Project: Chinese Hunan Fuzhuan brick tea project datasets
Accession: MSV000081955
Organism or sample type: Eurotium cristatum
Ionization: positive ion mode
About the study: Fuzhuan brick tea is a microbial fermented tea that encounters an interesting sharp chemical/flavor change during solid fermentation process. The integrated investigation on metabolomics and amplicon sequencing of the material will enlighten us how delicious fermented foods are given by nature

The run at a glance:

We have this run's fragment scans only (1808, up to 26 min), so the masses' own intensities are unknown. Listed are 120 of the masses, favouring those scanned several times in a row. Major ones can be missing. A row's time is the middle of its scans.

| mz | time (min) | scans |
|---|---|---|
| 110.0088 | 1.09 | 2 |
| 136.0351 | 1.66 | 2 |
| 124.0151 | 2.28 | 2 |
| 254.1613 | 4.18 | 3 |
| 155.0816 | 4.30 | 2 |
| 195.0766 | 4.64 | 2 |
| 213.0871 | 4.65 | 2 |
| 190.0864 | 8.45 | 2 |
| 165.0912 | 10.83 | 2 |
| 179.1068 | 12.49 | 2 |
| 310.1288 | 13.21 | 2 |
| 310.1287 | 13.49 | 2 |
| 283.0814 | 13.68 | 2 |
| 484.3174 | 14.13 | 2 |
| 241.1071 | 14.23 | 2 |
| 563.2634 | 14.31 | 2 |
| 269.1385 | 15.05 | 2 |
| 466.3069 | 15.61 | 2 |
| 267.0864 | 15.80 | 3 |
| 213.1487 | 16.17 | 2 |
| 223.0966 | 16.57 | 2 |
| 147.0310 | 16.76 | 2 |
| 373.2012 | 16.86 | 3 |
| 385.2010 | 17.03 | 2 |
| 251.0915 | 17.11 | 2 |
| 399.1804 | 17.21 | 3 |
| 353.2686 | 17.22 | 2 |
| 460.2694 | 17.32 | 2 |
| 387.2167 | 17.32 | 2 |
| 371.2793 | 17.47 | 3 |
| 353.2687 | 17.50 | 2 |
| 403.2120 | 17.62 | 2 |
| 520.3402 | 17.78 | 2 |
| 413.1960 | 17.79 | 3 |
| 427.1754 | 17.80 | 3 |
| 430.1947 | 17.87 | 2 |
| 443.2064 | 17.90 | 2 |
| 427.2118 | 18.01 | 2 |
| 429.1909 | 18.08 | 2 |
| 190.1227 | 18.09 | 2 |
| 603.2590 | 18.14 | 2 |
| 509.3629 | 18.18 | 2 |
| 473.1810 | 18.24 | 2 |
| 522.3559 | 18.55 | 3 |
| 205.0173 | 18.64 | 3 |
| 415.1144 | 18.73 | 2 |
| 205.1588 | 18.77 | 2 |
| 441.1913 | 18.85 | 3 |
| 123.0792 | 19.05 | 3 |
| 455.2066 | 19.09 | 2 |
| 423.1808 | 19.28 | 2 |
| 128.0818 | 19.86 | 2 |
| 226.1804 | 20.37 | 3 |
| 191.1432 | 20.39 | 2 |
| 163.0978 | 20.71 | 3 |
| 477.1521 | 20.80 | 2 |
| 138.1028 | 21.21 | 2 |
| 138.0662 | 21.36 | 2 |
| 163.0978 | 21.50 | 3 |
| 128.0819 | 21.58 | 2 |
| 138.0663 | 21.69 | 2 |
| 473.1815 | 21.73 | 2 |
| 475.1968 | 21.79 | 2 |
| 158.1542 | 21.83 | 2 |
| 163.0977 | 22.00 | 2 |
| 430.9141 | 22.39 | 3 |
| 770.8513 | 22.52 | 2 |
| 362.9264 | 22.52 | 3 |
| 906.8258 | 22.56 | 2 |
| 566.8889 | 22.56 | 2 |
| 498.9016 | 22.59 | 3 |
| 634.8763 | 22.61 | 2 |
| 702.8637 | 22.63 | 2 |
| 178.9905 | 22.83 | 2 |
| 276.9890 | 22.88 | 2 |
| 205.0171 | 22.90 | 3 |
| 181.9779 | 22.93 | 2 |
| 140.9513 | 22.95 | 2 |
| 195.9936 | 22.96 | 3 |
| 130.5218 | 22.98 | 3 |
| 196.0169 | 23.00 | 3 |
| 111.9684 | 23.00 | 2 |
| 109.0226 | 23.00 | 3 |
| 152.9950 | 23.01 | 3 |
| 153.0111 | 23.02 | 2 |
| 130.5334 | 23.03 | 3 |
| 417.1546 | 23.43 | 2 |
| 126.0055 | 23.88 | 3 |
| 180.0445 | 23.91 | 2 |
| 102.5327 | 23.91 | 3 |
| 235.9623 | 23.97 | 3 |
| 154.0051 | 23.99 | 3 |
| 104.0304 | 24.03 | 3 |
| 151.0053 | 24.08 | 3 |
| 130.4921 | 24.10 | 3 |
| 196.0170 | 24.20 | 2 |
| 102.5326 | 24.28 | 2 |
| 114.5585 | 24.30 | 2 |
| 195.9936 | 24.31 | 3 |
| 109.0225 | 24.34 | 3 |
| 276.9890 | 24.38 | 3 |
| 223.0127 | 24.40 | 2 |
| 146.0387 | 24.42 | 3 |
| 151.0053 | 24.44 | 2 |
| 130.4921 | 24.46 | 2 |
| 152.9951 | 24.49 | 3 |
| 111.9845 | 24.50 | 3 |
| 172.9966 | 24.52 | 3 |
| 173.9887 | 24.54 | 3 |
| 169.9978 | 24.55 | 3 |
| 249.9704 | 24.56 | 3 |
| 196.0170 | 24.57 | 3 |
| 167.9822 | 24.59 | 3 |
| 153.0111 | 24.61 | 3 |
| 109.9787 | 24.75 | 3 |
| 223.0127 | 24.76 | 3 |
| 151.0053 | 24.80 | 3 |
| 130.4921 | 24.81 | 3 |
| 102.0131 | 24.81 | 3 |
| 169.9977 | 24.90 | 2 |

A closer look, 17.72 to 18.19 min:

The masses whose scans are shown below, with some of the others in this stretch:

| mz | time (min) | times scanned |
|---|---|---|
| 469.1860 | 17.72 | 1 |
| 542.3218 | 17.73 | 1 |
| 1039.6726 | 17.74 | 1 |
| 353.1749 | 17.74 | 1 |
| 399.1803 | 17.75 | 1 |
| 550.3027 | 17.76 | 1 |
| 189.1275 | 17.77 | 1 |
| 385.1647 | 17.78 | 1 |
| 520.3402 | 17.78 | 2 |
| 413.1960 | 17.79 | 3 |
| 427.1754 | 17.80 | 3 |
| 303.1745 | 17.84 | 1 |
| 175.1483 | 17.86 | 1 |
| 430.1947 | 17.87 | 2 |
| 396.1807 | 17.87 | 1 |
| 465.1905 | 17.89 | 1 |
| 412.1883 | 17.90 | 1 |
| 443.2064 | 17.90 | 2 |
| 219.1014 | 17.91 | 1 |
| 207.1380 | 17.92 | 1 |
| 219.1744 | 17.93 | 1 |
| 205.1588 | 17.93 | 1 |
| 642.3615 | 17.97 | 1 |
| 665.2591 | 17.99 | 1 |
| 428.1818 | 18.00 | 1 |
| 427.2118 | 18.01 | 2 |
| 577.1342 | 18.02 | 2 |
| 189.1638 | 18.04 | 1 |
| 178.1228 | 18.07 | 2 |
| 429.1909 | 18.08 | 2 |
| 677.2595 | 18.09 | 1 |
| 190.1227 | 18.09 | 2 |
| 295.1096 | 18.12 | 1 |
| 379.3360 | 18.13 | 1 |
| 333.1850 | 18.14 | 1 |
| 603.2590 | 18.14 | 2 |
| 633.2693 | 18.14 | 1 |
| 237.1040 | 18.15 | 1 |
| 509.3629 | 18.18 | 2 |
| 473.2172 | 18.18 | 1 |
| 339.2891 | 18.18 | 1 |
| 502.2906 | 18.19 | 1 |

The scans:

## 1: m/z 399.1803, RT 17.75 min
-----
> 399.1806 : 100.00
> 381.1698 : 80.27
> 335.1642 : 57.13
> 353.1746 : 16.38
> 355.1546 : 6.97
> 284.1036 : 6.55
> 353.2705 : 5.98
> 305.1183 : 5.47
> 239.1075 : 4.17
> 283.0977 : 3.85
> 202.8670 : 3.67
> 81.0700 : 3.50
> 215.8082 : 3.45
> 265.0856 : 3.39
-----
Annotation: C23H27O6+; most likely C23H26O6 as [M+H]+. No structure assigned.
Fragment ions: 81.0700 C6H9+; 239.1075 C16H15O2+; 265.0856 C17H13O3+; 283.0977 C17H15O4+; 305.1183 C20H17O3+; 335.1642 C22H23O3+ (CH2O2 + H2O lost); 353.1746 C22H25O4+ (CH2O2 lost); 355.1546 C21H23O5+ (C2H4O lost); 381.1698 C23H25O5+ (H2O lost); 399.1806 precursor

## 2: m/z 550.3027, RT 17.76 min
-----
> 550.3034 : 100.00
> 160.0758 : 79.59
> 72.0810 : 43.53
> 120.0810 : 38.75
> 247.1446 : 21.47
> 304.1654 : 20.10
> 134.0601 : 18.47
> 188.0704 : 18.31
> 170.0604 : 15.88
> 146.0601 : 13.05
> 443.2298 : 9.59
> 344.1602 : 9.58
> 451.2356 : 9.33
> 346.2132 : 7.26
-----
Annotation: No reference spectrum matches. No formula scored well. By mass alone: 146.0601 C9H8NO+, 120.0810 C8H10N+, 72.0810 C4H10N+. Possible markers: 120.0810 (phenylalanine immonium).

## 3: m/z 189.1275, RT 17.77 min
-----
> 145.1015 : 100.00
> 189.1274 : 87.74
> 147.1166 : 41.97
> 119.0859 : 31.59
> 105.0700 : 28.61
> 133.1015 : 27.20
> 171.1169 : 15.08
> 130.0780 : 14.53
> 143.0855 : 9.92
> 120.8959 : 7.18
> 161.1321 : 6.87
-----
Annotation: The ion is C13H17O+.
Fragment ions: 105.0700 C8H9+ (C5H8O lost); 119.0859 C9H11+ (C4H6O lost); 130.0780 C10H10+•; 133.1015 C10H13+ (C3H4O lost); 143.0855 C11H11+ (C2H6O lost); 145.1015 C11H13+ (C2H4O lost); 147.1166 C11H15+ (C2H2O lost); 161.1321 C12H17+ (CO lost); 171.1169 C13H15+ (H2O lost); 189.1274 precursor

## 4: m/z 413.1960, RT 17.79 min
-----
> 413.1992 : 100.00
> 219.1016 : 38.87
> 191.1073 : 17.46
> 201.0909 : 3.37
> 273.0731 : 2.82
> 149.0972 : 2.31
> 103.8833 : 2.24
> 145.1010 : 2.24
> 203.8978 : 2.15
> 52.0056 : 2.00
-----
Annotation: The ion is C24H29O6+.
Fragment ions: 145.1010 C11H13+; 149.0972 C10H13O+; 191.1073 C12H15O2+; 201.0909 C13H13O2+; 219.1016 C13H15O3+; 413.1992 precursor

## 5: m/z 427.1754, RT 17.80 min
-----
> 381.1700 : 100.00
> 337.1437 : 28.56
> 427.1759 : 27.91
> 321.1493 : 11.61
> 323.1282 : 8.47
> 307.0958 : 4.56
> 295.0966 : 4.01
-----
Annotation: C24H27O7+; most likely C24H26O7 as [M+H]+. No structure assigned.
Fragment ions: 295.0966 C18H15O4+; 321.1493 C21H21O3+; 323.1282 C20H19O4+; 337.1437 C21H21O4+ (C3H6O3 lost); 381.1700 C23H25O5+ (CH2O2 lost); 427.1759 precursor

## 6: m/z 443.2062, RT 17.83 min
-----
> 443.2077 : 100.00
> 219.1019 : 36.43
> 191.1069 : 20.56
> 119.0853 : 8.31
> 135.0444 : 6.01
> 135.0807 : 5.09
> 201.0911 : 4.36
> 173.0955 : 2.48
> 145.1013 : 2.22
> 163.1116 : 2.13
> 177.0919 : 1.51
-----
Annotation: The ion is C25H31O7+.
Fragment ions: 119.0853 C9H11+; 135.0444 C8H7O2+; 135.0807 C9H11O+; 145.1013 C11H13+; 163.1116 C11H15O+; 173.0955 C12H13O+; 177.0919 C11H13O2+; 191.1069 C12H15O2+; 201.0911 C13H13O2+; 219.1019 C13H15O3+; 443.2077 precursor

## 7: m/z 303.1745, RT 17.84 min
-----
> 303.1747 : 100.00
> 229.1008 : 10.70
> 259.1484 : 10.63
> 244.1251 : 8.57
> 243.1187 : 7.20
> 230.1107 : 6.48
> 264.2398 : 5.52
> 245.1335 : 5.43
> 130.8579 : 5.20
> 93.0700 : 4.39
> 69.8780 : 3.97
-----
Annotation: The ion is C22H23O+.
Fragment ions: 93.0700 C7H9+; 229.1008 C18H13+ (C4H10O lost); 244.1251 C19H16+•; 245.1335 C19H17+ (C3H6O lost); 259.1484 C20H19+ (C2H4O lost); 303.1747 precursor

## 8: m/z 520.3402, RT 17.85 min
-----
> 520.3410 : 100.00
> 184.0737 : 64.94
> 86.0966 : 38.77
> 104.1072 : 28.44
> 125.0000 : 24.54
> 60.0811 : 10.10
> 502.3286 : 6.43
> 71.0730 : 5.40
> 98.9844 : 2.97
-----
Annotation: lysophosphatidylcholine; LPC 18:2; C26H50NO7P; [M+H]+. The chain is known only by its carbons and double bonds.
Fragment ions: 60.0811 C3H10N+; 86.0966 C5H12N+; 98.9844 H4O4P+; 104.1072 C5H14NO+; 125.0000 C2H6O4P+; 184.0737 C5H15NO4P+; 520.3410 precursor

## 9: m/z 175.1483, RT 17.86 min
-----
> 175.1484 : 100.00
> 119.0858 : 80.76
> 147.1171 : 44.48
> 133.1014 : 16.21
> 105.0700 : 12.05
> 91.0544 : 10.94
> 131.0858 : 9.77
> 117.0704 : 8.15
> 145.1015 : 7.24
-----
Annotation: The ion is C13H19+.
Fragment ions: 91.0544 C7H7+ (C6H12 lost); 105.0700 C8H9+ (C5H10 lost); 117.0704 C9H9+ (C4H10 lost); 119.0858 C9H11+ (C4H8 lost); 131.0858 C10H11+ (C3H8 lost); 133.1014 C10H13+ (C3H6 lost); 145.1015 C11H13+ (C2H6 lost); 147.1171 C11H15+ (C2H4 lost); 175.1484 precursor

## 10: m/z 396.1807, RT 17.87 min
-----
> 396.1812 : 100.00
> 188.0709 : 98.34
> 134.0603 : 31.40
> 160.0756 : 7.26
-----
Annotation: C23H26NO5+; most likely C23H25NO5 as [M+H]+. No structure assigned.
Fragment ions: 134.0603 C8H8NO+; 160.0756 C10H10NO+; 188.0709 C11H10NO2+; 396.1812 precursor

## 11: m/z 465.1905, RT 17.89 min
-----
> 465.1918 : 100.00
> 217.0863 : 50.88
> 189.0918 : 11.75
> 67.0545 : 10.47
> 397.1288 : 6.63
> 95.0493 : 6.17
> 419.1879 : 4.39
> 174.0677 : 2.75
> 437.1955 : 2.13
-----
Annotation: Tentative composition C27H29O7+.
Fragment ions: 67.0545 C5H7+; 95.0493 C6H7O+; 189.0918 C12H13O2+; 217.0863 C13H13O3+; 397.1288 C22H21O7+ (C5H8 lost); 437.1955 C26H29O6+ (CO lost); 465.1918 precursor

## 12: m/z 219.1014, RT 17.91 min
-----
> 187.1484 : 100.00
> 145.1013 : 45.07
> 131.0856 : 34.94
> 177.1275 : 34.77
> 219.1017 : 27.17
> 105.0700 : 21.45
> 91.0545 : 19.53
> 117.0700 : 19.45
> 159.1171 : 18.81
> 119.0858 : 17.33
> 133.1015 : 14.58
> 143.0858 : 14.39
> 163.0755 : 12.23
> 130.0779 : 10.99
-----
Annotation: Tentative composition C13H15O3+.
Fragment ions: 91.0545 C7H7+; 105.0700 C8H9+; 117.0700 C9H9+; 119.0858 C9H11+; 130.0779 C10H10+•; 131.0856 C10H11+ (C3H4O3 lost); 133.1015 C10H13+ (C3H2O3 lost); 143.0858 C11H11+ (C2H4O3 lost); 145.1013 C11H13+ (C2H2O3 lost); 163.0755 C10H11O2+ (C3H4O lost); 219.1017 precursor

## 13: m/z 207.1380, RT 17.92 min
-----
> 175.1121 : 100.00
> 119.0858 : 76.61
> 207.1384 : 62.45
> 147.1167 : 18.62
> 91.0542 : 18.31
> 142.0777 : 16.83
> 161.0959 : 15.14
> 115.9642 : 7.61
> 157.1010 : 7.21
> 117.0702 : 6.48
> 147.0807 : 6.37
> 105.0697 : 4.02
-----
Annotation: The ion is C13H19O2+.
Fragment ions: 91.0542 C7H7+; 105.0697 C8H9+; 117.0702 C9H9+ (C4H10O2 lost); 119.0858 C9H11+ (C4H8O2 lost); 142.0777 C11H10+•; 147.0807 C10H11O+ (C3H8O lost); 147.1167 C11H15+ (C2H4O2 lost); 157.1010 C12H13+; 161.0959 C11H13O+ (C2H6O lost); 175.1121 C12H15O+ (CH4O lost); 207.1384 precursor

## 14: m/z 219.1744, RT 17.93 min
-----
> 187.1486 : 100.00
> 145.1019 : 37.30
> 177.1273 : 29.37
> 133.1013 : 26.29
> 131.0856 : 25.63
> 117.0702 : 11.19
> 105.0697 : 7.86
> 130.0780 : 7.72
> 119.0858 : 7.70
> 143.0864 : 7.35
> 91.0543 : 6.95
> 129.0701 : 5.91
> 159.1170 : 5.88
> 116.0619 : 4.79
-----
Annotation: The ion is C15H23O+.
Fragment ions: 91.0543 C7H7+; 105.0697 C8H9+; 117.0702 C9H9+; 119.0858 C9H11+; 131.0856 C10H11+ (C5H12O lost); 133.1013 C10H13+ (C5H10O lost); 145.1019 C11H13+ (C4H10O lost); 159.1170 C12H15+ (C3H8O lost); 177.1273 C12H17O+ (C3H6 lost); 187.1486 C14H19+ (CH4O lost)

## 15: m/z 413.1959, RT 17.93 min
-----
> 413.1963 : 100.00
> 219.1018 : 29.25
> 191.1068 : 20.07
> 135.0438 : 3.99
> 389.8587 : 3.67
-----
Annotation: Tentative composition C24H29O6+.
Fragment ions: 135.0438 C8H7O2+; 191.1068 C12H15O2+; 219.1018 C13H15O3+; 413.1963 precursor

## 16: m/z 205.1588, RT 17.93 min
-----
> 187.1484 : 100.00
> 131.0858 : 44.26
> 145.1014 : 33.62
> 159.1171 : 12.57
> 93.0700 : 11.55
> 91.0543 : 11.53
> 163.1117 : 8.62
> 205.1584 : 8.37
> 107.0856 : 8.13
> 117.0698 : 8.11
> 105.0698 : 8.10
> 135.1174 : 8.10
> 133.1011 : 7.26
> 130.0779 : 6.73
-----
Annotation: The ion is C14H21O+.
Ranked candidates for C14H22O2 [M+H-H2O]+: 1-[3-(2-hydroxy-2-methylpropyl)phenyl]-2-methylpropan-2-ol, CC(C)(O)Cc1cccc(CC(C)(C)O)c1 6%; 1-[4-(2-hydroxy-2-methylpropyl)phenyl]-2-methylpropan-2-ol, CC(C)(O)Cc1ccc(CC(C)(C)O)cc1 4%; 1-[4-(1-hydroxy-2-methylpropyl)phenyl]-2-methylpropan-1-ol, CC(C)C(O)c1ccc(C(O)C(C)C)cc1 3%; not listed 87%
Fragment ions: 91.0543 C7H7+; 93.0700 C7H9+; 105.0698 C8H9+; 107.0856 C8H11+ (C6H10O lost); 117.0698 C9H9+ (C5H12O lost); 131.0858 C10H11+ (C4H10O lost); 133.1011 C10H13+ (C4H8O lost); 135.1174 C10H15+ (C4H6O lost); 145.1014 C11H13+ (C3H8O lost); 159.1171 C12H15+ (C2H6O lost); 163.1117 C11H15O+ (C3H6 lost); 187.1484 C14H19+ (H2O lost); 205.1584 precursor

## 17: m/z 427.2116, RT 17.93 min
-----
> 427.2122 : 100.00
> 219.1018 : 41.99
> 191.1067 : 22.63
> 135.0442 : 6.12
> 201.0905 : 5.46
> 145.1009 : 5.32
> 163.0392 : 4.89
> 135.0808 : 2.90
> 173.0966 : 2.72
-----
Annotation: C25H31O6+; most likely C25H30O6 as [M+H]+. No structure assigned.
Fragment ions: 135.0442 C8H7O2+; 135.0808 C9H11O+; 145.1009 C11H13+; 163.0392 C9H7O3+; 173.0966 C12H13O+; 191.1067 C12H15O2+; 201.0905 C13H13O2+; 219.1018 C13H15O3+; 427.2122 precursor

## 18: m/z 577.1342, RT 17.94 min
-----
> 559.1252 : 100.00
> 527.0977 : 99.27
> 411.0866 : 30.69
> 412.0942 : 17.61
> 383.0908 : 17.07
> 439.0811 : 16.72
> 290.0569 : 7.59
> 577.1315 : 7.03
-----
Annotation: C30H25O12+; most likely C30H24O12 as [M+H]+. No structure assigned.
Ranked candidates for C30H24O12 [M+H]+: Remisporine B, COC(=O)C1(O)OC2(C(=O)OC)c3c(oc4cc(C)cc(O)c4c3=O)C3c4c(oc5cc(C)cc(O)c5c4=O)CC1C32 22%; COC1=C(C2C(=O)c3c(O)cc4c(c3C(=O)C2OC)C(=O)OC(C)C4)C(=O)c2c(O)cc3c(c2C1=O)C(=O)OC(C)C3 12%; not listed 66%
Fragment ions: 411.0866 C25H15O6+; 412.0942 C25H16O6+•; 439.0811 C26H15O7+; 527.0977 C29H19O10+; 559.1252 C30H23O11+ (H2O lost); 577.1315 precursor

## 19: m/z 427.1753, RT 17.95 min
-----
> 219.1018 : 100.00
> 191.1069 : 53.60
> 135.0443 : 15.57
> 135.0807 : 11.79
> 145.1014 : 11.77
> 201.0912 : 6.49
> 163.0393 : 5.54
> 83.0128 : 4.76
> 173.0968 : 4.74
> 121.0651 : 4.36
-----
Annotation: Tentative composition C24H27O7+.
Fragment ions: 83.0128 C4H3O2+; 121.0651 C8H9O+; 135.0443 C8H7O2+; 135.0807 C9H11O+; 145.1014 C11H13+; 163.0393 C9H7O3+; 173.0968 C12H13O+; 191.1069 C12H15O2+; 201.0912 C13H13O2+; 219.1018 C13H15O3+

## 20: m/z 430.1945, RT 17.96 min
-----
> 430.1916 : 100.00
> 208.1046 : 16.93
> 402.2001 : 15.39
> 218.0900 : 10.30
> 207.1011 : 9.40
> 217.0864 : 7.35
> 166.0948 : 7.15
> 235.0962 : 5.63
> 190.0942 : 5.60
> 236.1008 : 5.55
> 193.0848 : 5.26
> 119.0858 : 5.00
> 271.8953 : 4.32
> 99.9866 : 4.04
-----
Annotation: The ion is C24H29O7+. The selected precursor is its M+1 isotope peak.

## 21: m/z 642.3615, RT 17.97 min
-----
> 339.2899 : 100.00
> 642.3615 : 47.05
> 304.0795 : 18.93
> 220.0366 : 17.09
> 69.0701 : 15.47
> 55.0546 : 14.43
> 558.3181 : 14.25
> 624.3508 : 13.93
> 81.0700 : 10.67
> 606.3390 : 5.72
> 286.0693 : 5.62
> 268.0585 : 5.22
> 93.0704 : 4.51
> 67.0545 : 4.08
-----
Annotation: Formula C29H56NO12P ([M+H]+), rings plus double bonds: 3. No structure assigned.
Fragment ions: 55.0546 C4H7+; 67.0545 C5H7+; 69.0701 C5H9+; 81.0700 C6H9+; 93.0704 C7H9+; 220.0366 C7H11NO5P+; 268.0585 C8H15NO7P+; 286.0693 C8H17NO8P+; 304.0795 C8H19NO9P+; 339.2899 C21H39O3+; 624.3508 C29H55NO11P+ (H2O lost); 642.3615 precursor

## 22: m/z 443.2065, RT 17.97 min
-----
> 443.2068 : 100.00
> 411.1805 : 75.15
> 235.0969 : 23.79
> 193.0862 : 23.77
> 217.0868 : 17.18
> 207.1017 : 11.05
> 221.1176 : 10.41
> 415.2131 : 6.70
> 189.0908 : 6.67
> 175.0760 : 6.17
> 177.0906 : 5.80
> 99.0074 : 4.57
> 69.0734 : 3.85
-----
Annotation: Tentative composition C25H31O7+.
Fragment ions: 99.0074 C4H3O3+; 175.0760 C11H11O2+; 177.0906 C11H13O2+; 189.0908 C12H13O2+; 193.0862 C11H13O3+; 207.1017 C12H15O3+; 217.0868 C13H13O3+; 221.1176 C13H17O3+; 235.0969 C13H15O4+; 411.1805 C24H27O6+ (CH4O lost); 415.2131 C24H31O6+ (CO lost); 443.2068 precursor

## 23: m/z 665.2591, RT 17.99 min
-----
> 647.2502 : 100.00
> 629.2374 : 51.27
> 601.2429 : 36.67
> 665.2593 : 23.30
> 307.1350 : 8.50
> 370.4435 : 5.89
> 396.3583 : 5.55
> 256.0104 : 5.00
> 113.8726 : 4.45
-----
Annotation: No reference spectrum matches. No formula scored well. Mass differences fit H2O to 647.2502, CH2O2 + H2O to 601.2429.

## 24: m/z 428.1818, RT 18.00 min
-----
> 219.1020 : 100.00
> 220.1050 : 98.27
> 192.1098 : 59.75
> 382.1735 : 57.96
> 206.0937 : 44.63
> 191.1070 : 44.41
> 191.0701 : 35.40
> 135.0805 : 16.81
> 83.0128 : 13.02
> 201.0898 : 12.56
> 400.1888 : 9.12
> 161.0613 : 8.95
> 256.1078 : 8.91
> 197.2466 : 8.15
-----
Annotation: Tentative composition C22H26N3O6+.
Fragment ions: 83.0128 C4H3O2+; 135.0805 C9H11O+; 191.0701 C11H11O3+; 191.1070 C12H15O2+; 201.0898 C11H11N3O+•; 206.0937 C10H12N3O2+; 219.1020 C13H15O3+; 256.1078 C14H14N3O2+

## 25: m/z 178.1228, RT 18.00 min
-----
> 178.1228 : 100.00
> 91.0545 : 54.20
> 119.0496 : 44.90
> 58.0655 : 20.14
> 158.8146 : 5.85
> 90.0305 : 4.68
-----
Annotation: C11H16NO+; most likely C11H15NO as [M+H]+. No structure assigned.
Fragment ions: 58.0655 C3H8N+; 91.0545 C7H7+ (C4H9NO lost); 119.0496 C8H7O+ (C3H9N lost); 178.1228 precursor

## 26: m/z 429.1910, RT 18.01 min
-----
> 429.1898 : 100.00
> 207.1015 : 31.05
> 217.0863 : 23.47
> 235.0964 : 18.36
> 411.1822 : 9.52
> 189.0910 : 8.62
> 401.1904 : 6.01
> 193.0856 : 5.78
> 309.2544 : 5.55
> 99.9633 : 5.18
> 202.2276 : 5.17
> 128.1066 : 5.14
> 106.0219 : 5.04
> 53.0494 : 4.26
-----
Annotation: The ion is C24H29O7+.
Fragment ions: 189.0910 C12H13O2+; 193.0856 C11H13O3+; 207.1015 C12H15O3+; 217.0863 C13H13O3+; 235.0964 C13H15O4+; 411.1822 C24H27O6+ (H2O lost); 429.1898 precursor

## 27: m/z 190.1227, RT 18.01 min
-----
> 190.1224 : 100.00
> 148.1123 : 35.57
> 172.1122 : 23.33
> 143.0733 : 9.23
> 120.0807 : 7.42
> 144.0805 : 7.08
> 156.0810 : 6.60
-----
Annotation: C12H16NO+; most likely C12H15NO as [M+H]+. No structure assigned.
Fragment ions: 120.0807 C8H10N+ (C4H6O lost); 143.0733 C10H9N+•; 144.0805 C10H10N+ (C2H6O lost); 148.1123 C10H14N+ (C2H2O lost); 156.0810 C11H10N+; 172.1122 C12H14N+ (H2O lost); 190.1224 precursor

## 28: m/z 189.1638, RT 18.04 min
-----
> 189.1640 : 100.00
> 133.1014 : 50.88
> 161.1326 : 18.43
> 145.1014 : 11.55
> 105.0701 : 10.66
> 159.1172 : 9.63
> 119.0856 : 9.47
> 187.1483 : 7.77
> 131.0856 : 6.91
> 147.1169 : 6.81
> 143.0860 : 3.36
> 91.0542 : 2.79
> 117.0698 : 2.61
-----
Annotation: The ion is C14H21+.
Fragment ions: 91.0542 C7H7+ (C7H14 lost); 105.0701 C8H9+ (C6H12 lost); 117.0698 C9H9+ (C5H12 lost); 119.0856 C9H11+ (C5H10 lost); 131.0856 C10H11+ (C4H10 lost); 133.1014 C10H13+ (C4H8 lost); 145.1014 C11H13+ (C3H8 lost); 147.1169 C11H15+ (C3H6 lost); 159.1172 C12H15+ (C2H6 lost); 161.1326 C12H17+ (C2H4 lost); 189.1640 precursor

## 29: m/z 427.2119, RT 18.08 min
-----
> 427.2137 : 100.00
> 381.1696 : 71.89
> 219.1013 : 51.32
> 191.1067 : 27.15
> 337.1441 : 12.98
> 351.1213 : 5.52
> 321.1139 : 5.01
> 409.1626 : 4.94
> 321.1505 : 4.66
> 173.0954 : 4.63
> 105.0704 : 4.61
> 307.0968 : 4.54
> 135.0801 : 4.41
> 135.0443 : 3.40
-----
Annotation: Tentative composition C25H31O6+.
Fragment ions: 105.0704 C8H9+; 135.0443 C8H7O2+; 135.0801 C9H11O+; 191.1067 C12H15O2+; 219.1013 C13H15O3+; 337.1441 C21H21O4+ (C4H10O2 lost); 381.1696 C23H25O5+ (C2H6O lost); 427.2137 precursor

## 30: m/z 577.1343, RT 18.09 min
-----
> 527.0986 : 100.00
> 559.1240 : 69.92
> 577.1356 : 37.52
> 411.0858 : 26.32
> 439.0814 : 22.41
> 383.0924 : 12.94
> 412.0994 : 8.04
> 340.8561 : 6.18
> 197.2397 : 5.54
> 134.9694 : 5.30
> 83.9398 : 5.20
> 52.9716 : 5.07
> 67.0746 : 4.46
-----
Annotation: C30H25O12+; most likely C30H24O12 as [M+H]+. No structure assigned.
Ranked candidates for C30H24O12 [M+H]+: Remisporine B, COC(=O)C1(O)OC2(C(=O)OC)c3c(oc4cc(C)cc(O)c4c3=O)C3c4c(oc5cc(C)cc(O)c5c4=O)CC1C32 22%; COC1=C(C2C(=O)c3c(O)cc4c(c3C(=O)C2OC)C(=O)OC(C)C4)C(=O)c2c(O)cc3c(c2C1=O)C(=O)OC(C)C3 12%; not listed 66%
Fragment ions: 383.0924 C24H15O5+; 439.0814 C26H15O7+; 527.0986 C29H19O10+; 559.1240 C30H23O11+ (H2O lost); 577.1356 precursor

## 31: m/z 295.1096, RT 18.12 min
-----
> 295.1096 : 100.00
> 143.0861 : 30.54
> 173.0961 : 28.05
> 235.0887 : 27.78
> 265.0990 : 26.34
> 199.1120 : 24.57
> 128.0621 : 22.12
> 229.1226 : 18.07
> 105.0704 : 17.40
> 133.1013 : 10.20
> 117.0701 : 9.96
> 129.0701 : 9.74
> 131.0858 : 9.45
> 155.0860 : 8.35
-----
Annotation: Tentative composition C16H20ClO3+.
Fragment ions: 105.0704 C8H9+; 117.0701 C9H9+; 128.0621 C10H8+•; 129.0701 C10H9+; 131.0858 C10H11+; 133.1013 C10H13+; 143.0861 C11H11+; 155.0860 C12H11+; 173.0961 C12H13O+; 199.1120 C14H15O+ (C2H5ClO2 lost); 229.1226 C15H17O2+ (CH3ClO lost); 235.0887 C14H16ClO+ (C2H4O2 lost); 265.0990 C15H18ClO2+ (CH2O lost); 295.1096 precursor

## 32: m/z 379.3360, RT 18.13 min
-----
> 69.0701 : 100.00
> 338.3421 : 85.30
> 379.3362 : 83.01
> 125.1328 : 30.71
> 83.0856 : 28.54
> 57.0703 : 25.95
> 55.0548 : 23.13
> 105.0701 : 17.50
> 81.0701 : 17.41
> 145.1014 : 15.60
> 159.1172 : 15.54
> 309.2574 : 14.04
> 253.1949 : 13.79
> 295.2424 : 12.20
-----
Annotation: The ion is C28H43+. Likely class: Steroids and steroid derivatives.
Fragment ions: 55.0548 C4H7+; 57.0703 C4H9+; 69.0701 C5H9+; 81.0701 C6H9+; 83.0856 C6H11+; 105.0701 C8H9+; 125.1328 C9H17+; 145.1014 C11H13+; 159.1172 C12H15+; 253.1949 C19H25+; 295.2424 C22H31+ (C6H12 lost); 309.2574 C23H33+ (C5H10 lost); 379.3362 precursor

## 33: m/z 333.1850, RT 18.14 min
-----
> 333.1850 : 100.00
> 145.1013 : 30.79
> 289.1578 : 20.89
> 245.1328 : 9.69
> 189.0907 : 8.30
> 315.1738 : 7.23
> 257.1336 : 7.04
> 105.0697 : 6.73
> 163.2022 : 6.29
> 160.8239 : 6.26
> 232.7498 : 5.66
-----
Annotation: Tentative composition C23H25O2+.
Fragment ions: 105.0697 C8H9+; 145.1013 C11H13+; 189.0907 C12H13O2+; 245.1328 C19H17+ (C4H8O2 lost); 257.1336 C20H17+ (C3H8O2 lost); 333.1850 precursor

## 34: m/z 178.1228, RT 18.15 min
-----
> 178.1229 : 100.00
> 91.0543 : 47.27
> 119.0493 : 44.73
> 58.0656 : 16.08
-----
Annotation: The ion is C11H16NO+.
Ranked candidates for C11H16NO [M]+: (3-formylphenyl)methyl-trimethylazanium, C[N+](C)(C)Cc1cccc(C=O)c1 27%; (2-formylphenyl)methyl-trimethylazanium, C[N+](C)(C)Cc1ccccc1C=O 27%; trimethyl(phenacyl)azanium, C[N+](C)(C)CC(=O)c1ccccc1 16%; (4-formylphenyl)methyl-trimethylazanium, C[N+](C)(C)Cc1ccc(C=O)cc1 4%; not listed 26%
Fragment ions: 58.0656 C3H8N+; 91.0543 C7H7+ (C4H9NO lost); 119.0493 C8H7O+ (C3H9N lost); 178.1229 precursor

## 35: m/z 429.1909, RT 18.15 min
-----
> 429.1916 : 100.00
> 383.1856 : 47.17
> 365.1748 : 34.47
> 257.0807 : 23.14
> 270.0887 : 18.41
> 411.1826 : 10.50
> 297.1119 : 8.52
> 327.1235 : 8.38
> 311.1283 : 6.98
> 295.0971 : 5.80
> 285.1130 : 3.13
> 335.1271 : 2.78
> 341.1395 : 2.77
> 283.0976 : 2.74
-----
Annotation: The ion is C24H29O7+.
Fragment ions: 257.0807 C15H13O4+; 270.0887 C16H14O4+•; 283.0976 C17H15O4+; 285.1130 C17H17O4+; 295.0971 C18H15O4+; 297.1119 C18H17O4+; 311.1283 C19H19O4+; 327.1235 C19H19O5+; 341.1395 C20H21O5+ (C4H8O2 lost); 365.1748 C23H25O4+ (CH2O2 + H2O lost); 383.1856 C23H27O5+ (CH2O2 lost); 429.1916 precursor

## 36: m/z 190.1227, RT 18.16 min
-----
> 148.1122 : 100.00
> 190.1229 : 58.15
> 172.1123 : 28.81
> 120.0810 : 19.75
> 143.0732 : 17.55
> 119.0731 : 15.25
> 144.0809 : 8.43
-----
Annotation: C12H16NO+; most likely C12H15NO as [M+H]+. No structure assigned.
Fragment ions: 119.0731 C8H9N+•; 120.0810 C8H10N+ (C4H6O lost); 143.0732 C10H9N+•; 144.0809 C10H10N+ (C2H6O lost); 148.1122 C10H14N+ (C2H2O lost); 172.1123 C12H14N+ (H2O lost); 190.1229 precursor

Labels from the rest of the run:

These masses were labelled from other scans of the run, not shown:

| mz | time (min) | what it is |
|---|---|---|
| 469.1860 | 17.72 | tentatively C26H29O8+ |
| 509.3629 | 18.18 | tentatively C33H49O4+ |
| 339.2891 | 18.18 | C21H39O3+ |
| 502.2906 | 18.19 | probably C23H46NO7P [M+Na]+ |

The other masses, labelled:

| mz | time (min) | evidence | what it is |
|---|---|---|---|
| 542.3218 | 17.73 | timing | probably [M+Na]+ of the molecule that gives 520.3402 (LPC 18:2) |
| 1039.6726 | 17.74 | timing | probably [2M+H]+ of the molecule that gives 520.3402 (LPC 18:2) |
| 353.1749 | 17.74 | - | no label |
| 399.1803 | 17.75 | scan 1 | probably C23H26O6 [M+H]+ |
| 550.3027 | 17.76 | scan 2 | no label |
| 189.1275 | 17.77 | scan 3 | C13H17O+ |
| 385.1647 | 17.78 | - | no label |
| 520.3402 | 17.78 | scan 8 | LPC 18:2, C26H50NO7P [M+H]+ |
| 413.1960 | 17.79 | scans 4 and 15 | C24H29O6+ |
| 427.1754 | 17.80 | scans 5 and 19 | probably C24H26O7 [M+H]+ |
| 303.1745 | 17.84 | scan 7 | C22H23O+ |
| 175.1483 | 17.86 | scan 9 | C13H19+ |
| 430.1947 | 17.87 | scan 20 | perhaps an isotope peak of C24H29O7+ |
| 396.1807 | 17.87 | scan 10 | probably C23H25NO5 [M+H]+ |
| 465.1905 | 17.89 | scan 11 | tentatively C27H29O7+ |
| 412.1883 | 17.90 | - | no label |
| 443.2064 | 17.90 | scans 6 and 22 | C25H31O7+ |
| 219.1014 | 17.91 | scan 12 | tentatively C13H15O3+ |
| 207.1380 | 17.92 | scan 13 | C13H19O2+ |
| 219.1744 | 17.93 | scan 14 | C15H23O+ |
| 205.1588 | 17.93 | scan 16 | C14H21O+ |
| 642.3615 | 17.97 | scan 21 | probably C29H56NO12P [M+H]+ |
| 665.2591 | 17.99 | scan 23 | no label |
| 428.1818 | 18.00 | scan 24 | tentatively C22H26N3O6+ |
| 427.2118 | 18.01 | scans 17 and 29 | probably C25H30O6 [M+H]+ |
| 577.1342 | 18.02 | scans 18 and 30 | probably C30H24O12 [M+H]+ |
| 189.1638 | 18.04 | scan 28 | C14H21+ |
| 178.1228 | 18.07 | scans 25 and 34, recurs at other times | probably C11H15NO [M+H]+ (perhaps background, or a peak's tail) |
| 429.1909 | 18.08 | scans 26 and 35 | C24H29O7+ |
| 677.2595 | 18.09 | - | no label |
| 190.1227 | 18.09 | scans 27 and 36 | probably C12H15NO [M+H]+ |
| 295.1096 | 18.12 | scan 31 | tentatively C16H20ClO3+ |
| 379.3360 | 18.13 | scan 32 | C28H43+ |
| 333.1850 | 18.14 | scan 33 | tentatively C23H25O2+ |
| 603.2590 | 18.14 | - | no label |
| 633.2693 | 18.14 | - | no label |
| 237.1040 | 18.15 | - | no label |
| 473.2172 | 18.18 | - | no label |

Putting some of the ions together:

- At 17.78 min, 3 masses probably come from one molecule, LPC 18:2 (C26H50NO7P): 520.3402 [M+H]+, 542.3218 [M+Na]+ and 1039.6726 [2M+H]+.